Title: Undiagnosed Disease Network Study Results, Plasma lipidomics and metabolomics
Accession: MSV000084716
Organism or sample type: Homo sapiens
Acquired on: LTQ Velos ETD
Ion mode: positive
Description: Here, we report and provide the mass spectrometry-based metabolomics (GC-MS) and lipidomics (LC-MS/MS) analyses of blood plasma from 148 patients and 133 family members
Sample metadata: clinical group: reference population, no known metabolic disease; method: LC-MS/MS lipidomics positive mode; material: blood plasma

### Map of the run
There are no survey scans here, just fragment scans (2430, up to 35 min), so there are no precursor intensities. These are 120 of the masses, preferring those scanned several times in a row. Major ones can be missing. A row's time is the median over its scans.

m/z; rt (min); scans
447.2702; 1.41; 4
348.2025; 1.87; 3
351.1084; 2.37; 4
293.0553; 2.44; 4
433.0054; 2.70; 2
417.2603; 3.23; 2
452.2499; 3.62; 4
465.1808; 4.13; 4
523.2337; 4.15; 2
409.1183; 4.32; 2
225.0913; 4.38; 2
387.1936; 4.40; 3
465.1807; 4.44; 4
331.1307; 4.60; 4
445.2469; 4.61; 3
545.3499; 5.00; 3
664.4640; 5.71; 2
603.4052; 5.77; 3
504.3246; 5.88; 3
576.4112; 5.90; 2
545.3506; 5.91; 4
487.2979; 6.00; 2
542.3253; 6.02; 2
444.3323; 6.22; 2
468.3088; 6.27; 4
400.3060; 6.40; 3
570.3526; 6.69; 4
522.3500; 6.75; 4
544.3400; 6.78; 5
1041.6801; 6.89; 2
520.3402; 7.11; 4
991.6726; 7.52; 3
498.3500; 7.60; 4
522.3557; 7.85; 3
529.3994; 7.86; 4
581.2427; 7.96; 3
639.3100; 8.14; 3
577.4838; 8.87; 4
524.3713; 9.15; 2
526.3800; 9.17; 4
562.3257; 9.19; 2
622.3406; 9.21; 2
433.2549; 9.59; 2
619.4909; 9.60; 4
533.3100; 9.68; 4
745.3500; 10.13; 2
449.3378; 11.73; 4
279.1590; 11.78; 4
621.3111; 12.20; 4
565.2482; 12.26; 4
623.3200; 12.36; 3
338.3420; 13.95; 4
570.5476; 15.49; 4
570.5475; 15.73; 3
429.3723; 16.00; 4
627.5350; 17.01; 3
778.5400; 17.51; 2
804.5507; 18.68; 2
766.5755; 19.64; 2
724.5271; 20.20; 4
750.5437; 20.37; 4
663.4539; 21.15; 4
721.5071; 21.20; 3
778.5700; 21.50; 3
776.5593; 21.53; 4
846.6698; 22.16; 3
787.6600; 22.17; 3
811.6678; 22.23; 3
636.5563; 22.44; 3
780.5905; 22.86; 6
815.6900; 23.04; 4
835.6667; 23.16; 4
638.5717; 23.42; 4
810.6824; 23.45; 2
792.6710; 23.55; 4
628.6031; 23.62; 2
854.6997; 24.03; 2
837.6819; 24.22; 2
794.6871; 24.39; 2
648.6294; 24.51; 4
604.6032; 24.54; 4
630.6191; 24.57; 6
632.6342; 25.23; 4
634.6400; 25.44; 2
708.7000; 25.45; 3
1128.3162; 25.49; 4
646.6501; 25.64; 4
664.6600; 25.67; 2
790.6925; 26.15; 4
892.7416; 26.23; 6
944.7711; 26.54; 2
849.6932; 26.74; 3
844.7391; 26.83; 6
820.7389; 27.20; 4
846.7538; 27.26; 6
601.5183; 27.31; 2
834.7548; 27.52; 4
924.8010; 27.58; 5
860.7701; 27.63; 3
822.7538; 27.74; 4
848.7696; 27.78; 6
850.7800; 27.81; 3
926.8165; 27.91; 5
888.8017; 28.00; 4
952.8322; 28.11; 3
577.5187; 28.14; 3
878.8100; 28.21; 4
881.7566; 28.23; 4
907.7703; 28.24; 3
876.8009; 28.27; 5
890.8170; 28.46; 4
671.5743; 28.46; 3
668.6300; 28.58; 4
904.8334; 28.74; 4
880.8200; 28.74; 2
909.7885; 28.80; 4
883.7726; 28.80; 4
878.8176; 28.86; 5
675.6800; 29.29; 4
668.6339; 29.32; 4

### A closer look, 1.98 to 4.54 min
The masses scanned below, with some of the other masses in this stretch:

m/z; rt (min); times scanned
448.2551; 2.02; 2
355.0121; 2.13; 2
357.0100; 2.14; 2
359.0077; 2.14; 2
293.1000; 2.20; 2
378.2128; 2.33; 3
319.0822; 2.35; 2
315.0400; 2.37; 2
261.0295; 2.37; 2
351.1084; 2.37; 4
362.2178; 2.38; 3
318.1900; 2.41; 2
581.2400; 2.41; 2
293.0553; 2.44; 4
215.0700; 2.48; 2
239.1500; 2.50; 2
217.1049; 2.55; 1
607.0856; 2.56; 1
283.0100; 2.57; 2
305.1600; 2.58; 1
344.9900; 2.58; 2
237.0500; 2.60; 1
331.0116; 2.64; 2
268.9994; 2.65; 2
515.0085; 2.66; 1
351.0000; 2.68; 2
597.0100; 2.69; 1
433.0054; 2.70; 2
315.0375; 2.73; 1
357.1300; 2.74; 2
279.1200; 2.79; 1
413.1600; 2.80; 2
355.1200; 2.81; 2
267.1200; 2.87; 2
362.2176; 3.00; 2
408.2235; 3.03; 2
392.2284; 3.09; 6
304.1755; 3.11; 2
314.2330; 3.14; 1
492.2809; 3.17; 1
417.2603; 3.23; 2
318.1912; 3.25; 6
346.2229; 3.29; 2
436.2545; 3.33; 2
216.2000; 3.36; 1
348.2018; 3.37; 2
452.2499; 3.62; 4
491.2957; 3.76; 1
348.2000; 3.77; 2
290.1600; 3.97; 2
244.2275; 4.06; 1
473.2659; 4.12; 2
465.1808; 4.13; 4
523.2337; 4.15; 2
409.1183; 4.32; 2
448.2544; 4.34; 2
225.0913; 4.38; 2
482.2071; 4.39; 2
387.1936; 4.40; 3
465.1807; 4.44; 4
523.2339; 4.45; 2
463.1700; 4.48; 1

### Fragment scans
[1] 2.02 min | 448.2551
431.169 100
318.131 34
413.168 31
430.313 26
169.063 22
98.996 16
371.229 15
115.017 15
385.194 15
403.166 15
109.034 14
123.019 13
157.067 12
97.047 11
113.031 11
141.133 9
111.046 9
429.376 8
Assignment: Fragments with one fitting formula: 123.019 C5H3N2O2+. Formula: undetermined. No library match.

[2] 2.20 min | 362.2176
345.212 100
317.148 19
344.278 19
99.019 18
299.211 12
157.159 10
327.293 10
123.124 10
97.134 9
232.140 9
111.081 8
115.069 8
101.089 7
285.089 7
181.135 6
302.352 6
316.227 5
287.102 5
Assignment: The ion is C17H32NO7+. This scan alone may not settle the call.

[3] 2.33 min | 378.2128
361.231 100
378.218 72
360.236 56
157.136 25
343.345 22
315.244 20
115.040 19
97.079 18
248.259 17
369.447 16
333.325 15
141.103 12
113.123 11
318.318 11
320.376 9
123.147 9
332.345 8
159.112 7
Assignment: Fragments with one fitting formula: 141.103 C7H13N2O+. Formula: undetermined. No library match.

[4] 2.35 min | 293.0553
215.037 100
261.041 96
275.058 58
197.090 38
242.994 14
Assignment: Reads as inorganic or metal-containing ion. This scan alone may not settle the call. (p = 0.78)

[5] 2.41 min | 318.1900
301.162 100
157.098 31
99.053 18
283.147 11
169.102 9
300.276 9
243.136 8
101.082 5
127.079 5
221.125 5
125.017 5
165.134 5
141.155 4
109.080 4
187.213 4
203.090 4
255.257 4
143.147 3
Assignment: The ion is C15H28NO6+. This scan alone may not settle the call.

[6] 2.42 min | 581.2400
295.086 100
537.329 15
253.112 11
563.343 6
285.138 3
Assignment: Best ion formula, uncertain: C33H33N4O6+. This scan alone may not settle the call.

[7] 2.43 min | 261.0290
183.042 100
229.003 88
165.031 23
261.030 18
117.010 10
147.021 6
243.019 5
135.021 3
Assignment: Reads as metal adduct ion. (p = 0.72)

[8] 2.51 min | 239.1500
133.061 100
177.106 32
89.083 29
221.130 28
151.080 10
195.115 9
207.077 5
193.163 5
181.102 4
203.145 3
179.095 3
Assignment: The ion is C10H23O6+. This scan alone may not settle the call. Some main peaks are unassigned, so the spectrum may be mixed.

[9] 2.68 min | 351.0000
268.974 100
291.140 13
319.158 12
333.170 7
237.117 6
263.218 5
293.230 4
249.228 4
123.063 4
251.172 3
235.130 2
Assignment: Reads as salt cluster ion (C8H12O8Na5+). This scan alone may not settle the call. (p = 0.83)

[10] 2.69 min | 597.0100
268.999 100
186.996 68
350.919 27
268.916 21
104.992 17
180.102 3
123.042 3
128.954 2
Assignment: Reads as salt cluster ion (C14H21O14Na8+). (p = 0.94)

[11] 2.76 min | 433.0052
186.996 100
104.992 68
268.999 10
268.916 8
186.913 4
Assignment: Reads as salt cluster ion (C10H15O10Na6+). (p = 0.87)

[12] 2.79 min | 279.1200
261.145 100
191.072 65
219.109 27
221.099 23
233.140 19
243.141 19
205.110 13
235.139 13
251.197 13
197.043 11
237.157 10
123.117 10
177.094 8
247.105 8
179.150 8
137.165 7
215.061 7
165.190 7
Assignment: Best ion formula, uncertain: C13H20NaO5+. This scan alone may not settle the call.

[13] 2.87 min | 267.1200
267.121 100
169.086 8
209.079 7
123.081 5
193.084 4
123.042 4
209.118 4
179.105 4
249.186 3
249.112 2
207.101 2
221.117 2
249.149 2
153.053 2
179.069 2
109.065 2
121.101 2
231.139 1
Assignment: Best ion formula, uncertain: C12H20NaO5+. (p = 0.80).
Peak assignments:
- 109.065 C7H9O+ (loss of C5H11NaO4)
- 121.101 C9H13+ (loss of C3H7NaO5)
- 123.042 C5H8NaO2+ (loss of C7H12O3)
- 123.081 C8H11O+ (loss of C4H9NaO4)
- 153.053 C6H10NaO3+ (loss of C6H10O2)
- 169.086 C9H13O3+ (loss of C3H7NaO2)
- 179.069 C8H12NaO3+ (loss of C4H8O2)
- 179.105 C9H16NaO2+ (loss of C3H4O3)
- 193.084 C9H14NaO3+ (loss of C3H6O2)
- 209.079 C9H14NaO4+ (loss of C3H6O)
- 209.118 C12H17O3+
- 267.121 C12H20NaO5+ (precursor)

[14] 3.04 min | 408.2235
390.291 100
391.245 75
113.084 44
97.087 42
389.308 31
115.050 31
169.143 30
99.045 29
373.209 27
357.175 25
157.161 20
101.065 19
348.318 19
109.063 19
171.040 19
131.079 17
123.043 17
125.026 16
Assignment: Fragments with one fitting formula: 171.040 C6H7N2O4+, 99.045 C5H7O2+. Formula: undetermined. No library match.

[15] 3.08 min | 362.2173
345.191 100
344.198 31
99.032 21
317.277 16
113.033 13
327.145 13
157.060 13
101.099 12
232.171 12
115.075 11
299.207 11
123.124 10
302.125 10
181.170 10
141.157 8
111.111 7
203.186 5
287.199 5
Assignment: The ion is C17H32NO7+. This scan alone may not settle the call. (p = 0.95).
Peak assignments:
- 115.075 C6H11O2+
- 232.171 C15H22NO+
- 345.191 C17H29O7+ (loss of NH3)

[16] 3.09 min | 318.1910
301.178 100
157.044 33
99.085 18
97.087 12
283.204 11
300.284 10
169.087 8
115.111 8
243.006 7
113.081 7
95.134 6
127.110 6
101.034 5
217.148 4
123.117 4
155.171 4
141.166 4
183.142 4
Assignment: The ion is C15H28NO6+. This scan alone may not settle the call. Some main peaks are unassigned, so the spectrum may be mixed.

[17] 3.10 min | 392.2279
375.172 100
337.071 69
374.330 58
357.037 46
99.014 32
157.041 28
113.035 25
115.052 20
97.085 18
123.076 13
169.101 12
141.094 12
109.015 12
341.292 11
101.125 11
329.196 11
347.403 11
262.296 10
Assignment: Fragments with one fitting formula: 169.101 C13H13+, 113.035 C4H5N2O2+. Formula: undetermined. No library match.

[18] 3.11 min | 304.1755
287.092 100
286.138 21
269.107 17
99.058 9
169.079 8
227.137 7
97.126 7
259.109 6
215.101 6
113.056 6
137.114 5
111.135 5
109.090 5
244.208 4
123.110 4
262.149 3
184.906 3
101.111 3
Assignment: Best ion formula, uncertain: C14H26NO6+. This scan alone may not settle the call. Some main peaks are unassigned, so the spectrum may be mixed.

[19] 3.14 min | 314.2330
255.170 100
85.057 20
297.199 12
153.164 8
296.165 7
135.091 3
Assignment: Best ion formula, uncertain: C17H32NO4+. This scan alone may not settle the call. Some main peaks are unassigned, so the spectrum may be mixed.

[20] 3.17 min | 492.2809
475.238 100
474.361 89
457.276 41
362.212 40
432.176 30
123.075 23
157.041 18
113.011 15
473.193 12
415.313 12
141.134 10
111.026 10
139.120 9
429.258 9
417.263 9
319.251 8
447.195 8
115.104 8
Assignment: The ion is C23H42NO10+. This scan alone may not settle the call.

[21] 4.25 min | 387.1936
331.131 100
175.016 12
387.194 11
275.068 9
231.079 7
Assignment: Losses from the precursor: C4H8 to 331.131. Ranked ion formulas (unconfirmed): C19H32O6P+, score 0.50. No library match.

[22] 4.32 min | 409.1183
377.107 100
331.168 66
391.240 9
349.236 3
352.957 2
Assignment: Reads as metal adduct ion. This scan alone may not settle the call. (p = 0.79)

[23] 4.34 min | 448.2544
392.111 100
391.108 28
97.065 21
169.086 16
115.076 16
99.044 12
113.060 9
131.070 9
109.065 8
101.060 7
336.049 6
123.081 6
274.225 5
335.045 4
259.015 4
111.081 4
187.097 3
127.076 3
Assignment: Fragments with one fitting formula: 131.070 C6H11O3+, 123.081 C8H11O+, 115.076 C6H11O2+, 113.060 C6H9O2+, 109.065 C7H9O+, 101.060 C5H9O2+, 99.044 C5H7O2+, 97.065 C6H9O+. Formula: undetermined. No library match.

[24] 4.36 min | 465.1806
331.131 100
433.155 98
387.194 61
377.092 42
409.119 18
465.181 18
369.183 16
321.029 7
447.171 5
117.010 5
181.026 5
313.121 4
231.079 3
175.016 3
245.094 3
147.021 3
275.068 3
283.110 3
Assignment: Losses from the precursor: CH4O to 433.155, C4H8 to 409.119. Ranked ion formulas (unconfirmed): C20H35O8P2+, score 0.63. The first would be C20H34O8P2 as [M+H]+. Under C20H35O8P2+: fragments: 447.171 C20H33O7P2+, 433.155 C19H31O7P2+, 409.119 C16H27O8P2+, 377.092 C15H23O7P2+, 369.183 C19H30O5P+, 321.029 C11H15O7P2+, 313.121 C15H22O5P+, 181.026 C5H10O5P+. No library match.

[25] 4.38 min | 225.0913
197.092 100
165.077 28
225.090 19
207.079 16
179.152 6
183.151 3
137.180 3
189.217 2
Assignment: Best ion formula, uncertain: C15H13O2+. Some main peaks are unassigned, so the spectrum may be mixed.

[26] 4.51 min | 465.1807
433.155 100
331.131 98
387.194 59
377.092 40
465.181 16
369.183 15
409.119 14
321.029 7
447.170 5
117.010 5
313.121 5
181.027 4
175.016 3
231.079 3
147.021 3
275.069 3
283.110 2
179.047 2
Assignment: Losses from the precursor: CH4O to 433.155, C4H8 to 409.119. Ranked ion formulas (unconfirmed): C20H35O8P2+, score 0.61. The first would be C20H34O8P2 as [M+H]+. Under C20H35O8P2+: assigned product ions: 447.170 C20H33O7P2+, 433.155 C19H31O7P2+, 409.119 C16H27O8P2+, 377.092 C15H23O7P2+, 369.183 C19H30O5P+, 321.029 C11H15O7P2+, 313.121 C15H22O5P+, 181.027 C5H10O5P+. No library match.

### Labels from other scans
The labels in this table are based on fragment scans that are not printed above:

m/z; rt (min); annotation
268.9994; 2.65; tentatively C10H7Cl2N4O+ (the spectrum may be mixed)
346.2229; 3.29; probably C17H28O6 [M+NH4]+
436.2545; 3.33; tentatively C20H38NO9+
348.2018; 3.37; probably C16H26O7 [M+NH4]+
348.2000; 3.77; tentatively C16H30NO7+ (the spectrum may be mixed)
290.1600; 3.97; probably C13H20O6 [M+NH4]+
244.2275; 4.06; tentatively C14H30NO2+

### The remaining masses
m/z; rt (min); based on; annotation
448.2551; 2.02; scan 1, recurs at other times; unlabelled (perhaps background, or a peak's tail)
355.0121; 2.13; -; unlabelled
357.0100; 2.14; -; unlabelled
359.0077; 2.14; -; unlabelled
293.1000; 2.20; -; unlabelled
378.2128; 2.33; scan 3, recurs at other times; unlabelled (perhaps background, or a peak's tail)
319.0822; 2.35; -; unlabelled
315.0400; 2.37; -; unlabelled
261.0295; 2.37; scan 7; probably a metal adduct ion
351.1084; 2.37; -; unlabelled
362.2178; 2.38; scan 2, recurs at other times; probably C17H32NO7+ (perhaps background, or a peak's tail)
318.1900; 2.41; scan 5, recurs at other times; probably C15H28NO6+ (perhaps background, or a peak's tail)
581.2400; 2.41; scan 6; tentatively C33H33N4O6+
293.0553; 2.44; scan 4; probably an inorganic or metal-containing ion
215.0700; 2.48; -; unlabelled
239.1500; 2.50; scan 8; probably C10H23O6+ (the spectrum may be mixed)
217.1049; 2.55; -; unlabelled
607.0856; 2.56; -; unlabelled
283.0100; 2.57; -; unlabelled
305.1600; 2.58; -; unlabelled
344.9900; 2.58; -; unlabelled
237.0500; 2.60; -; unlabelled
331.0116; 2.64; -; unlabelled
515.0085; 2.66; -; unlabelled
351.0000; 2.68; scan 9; probably a salt cluster ion
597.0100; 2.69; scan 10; probably a salt cluster ion
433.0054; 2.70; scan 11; probably a salt cluster ion
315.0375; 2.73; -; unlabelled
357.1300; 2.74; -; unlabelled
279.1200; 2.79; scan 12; tentatively C13H20NaO5+
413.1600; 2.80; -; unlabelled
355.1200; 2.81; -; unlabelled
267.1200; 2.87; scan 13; tentatively C12H20NaO5+
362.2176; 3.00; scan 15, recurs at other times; probably C17H32NO7+ (perhaps background, or a peak's tail)
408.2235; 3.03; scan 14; unlabelled
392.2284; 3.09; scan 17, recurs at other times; unlabelled (perhaps background, or a peak's tail)
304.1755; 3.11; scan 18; tentatively C14H26NO6+ (the spectrum may be mixed)
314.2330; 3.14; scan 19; tentatively C17H32NO4+ (the spectrum may be mixed)
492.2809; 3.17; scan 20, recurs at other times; probably C23H42NO10+ (perhaps background, or a peak's tail)
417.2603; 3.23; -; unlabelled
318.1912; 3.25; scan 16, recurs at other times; probably C15H28NO6+ (the spectrum may be mixed) (perhaps background, or a peak's tail)
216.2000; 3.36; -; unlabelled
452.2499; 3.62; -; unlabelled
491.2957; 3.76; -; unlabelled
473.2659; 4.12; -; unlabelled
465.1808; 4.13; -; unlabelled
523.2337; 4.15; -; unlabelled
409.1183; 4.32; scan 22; probably a metal adduct ion
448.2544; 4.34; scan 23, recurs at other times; unlabelled (perhaps background, or a peak's tail)
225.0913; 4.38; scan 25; tentatively C15H13O2+ (the spectrum may be mixed)
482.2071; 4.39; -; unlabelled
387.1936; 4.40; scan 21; unlabelled
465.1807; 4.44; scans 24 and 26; unlabelled
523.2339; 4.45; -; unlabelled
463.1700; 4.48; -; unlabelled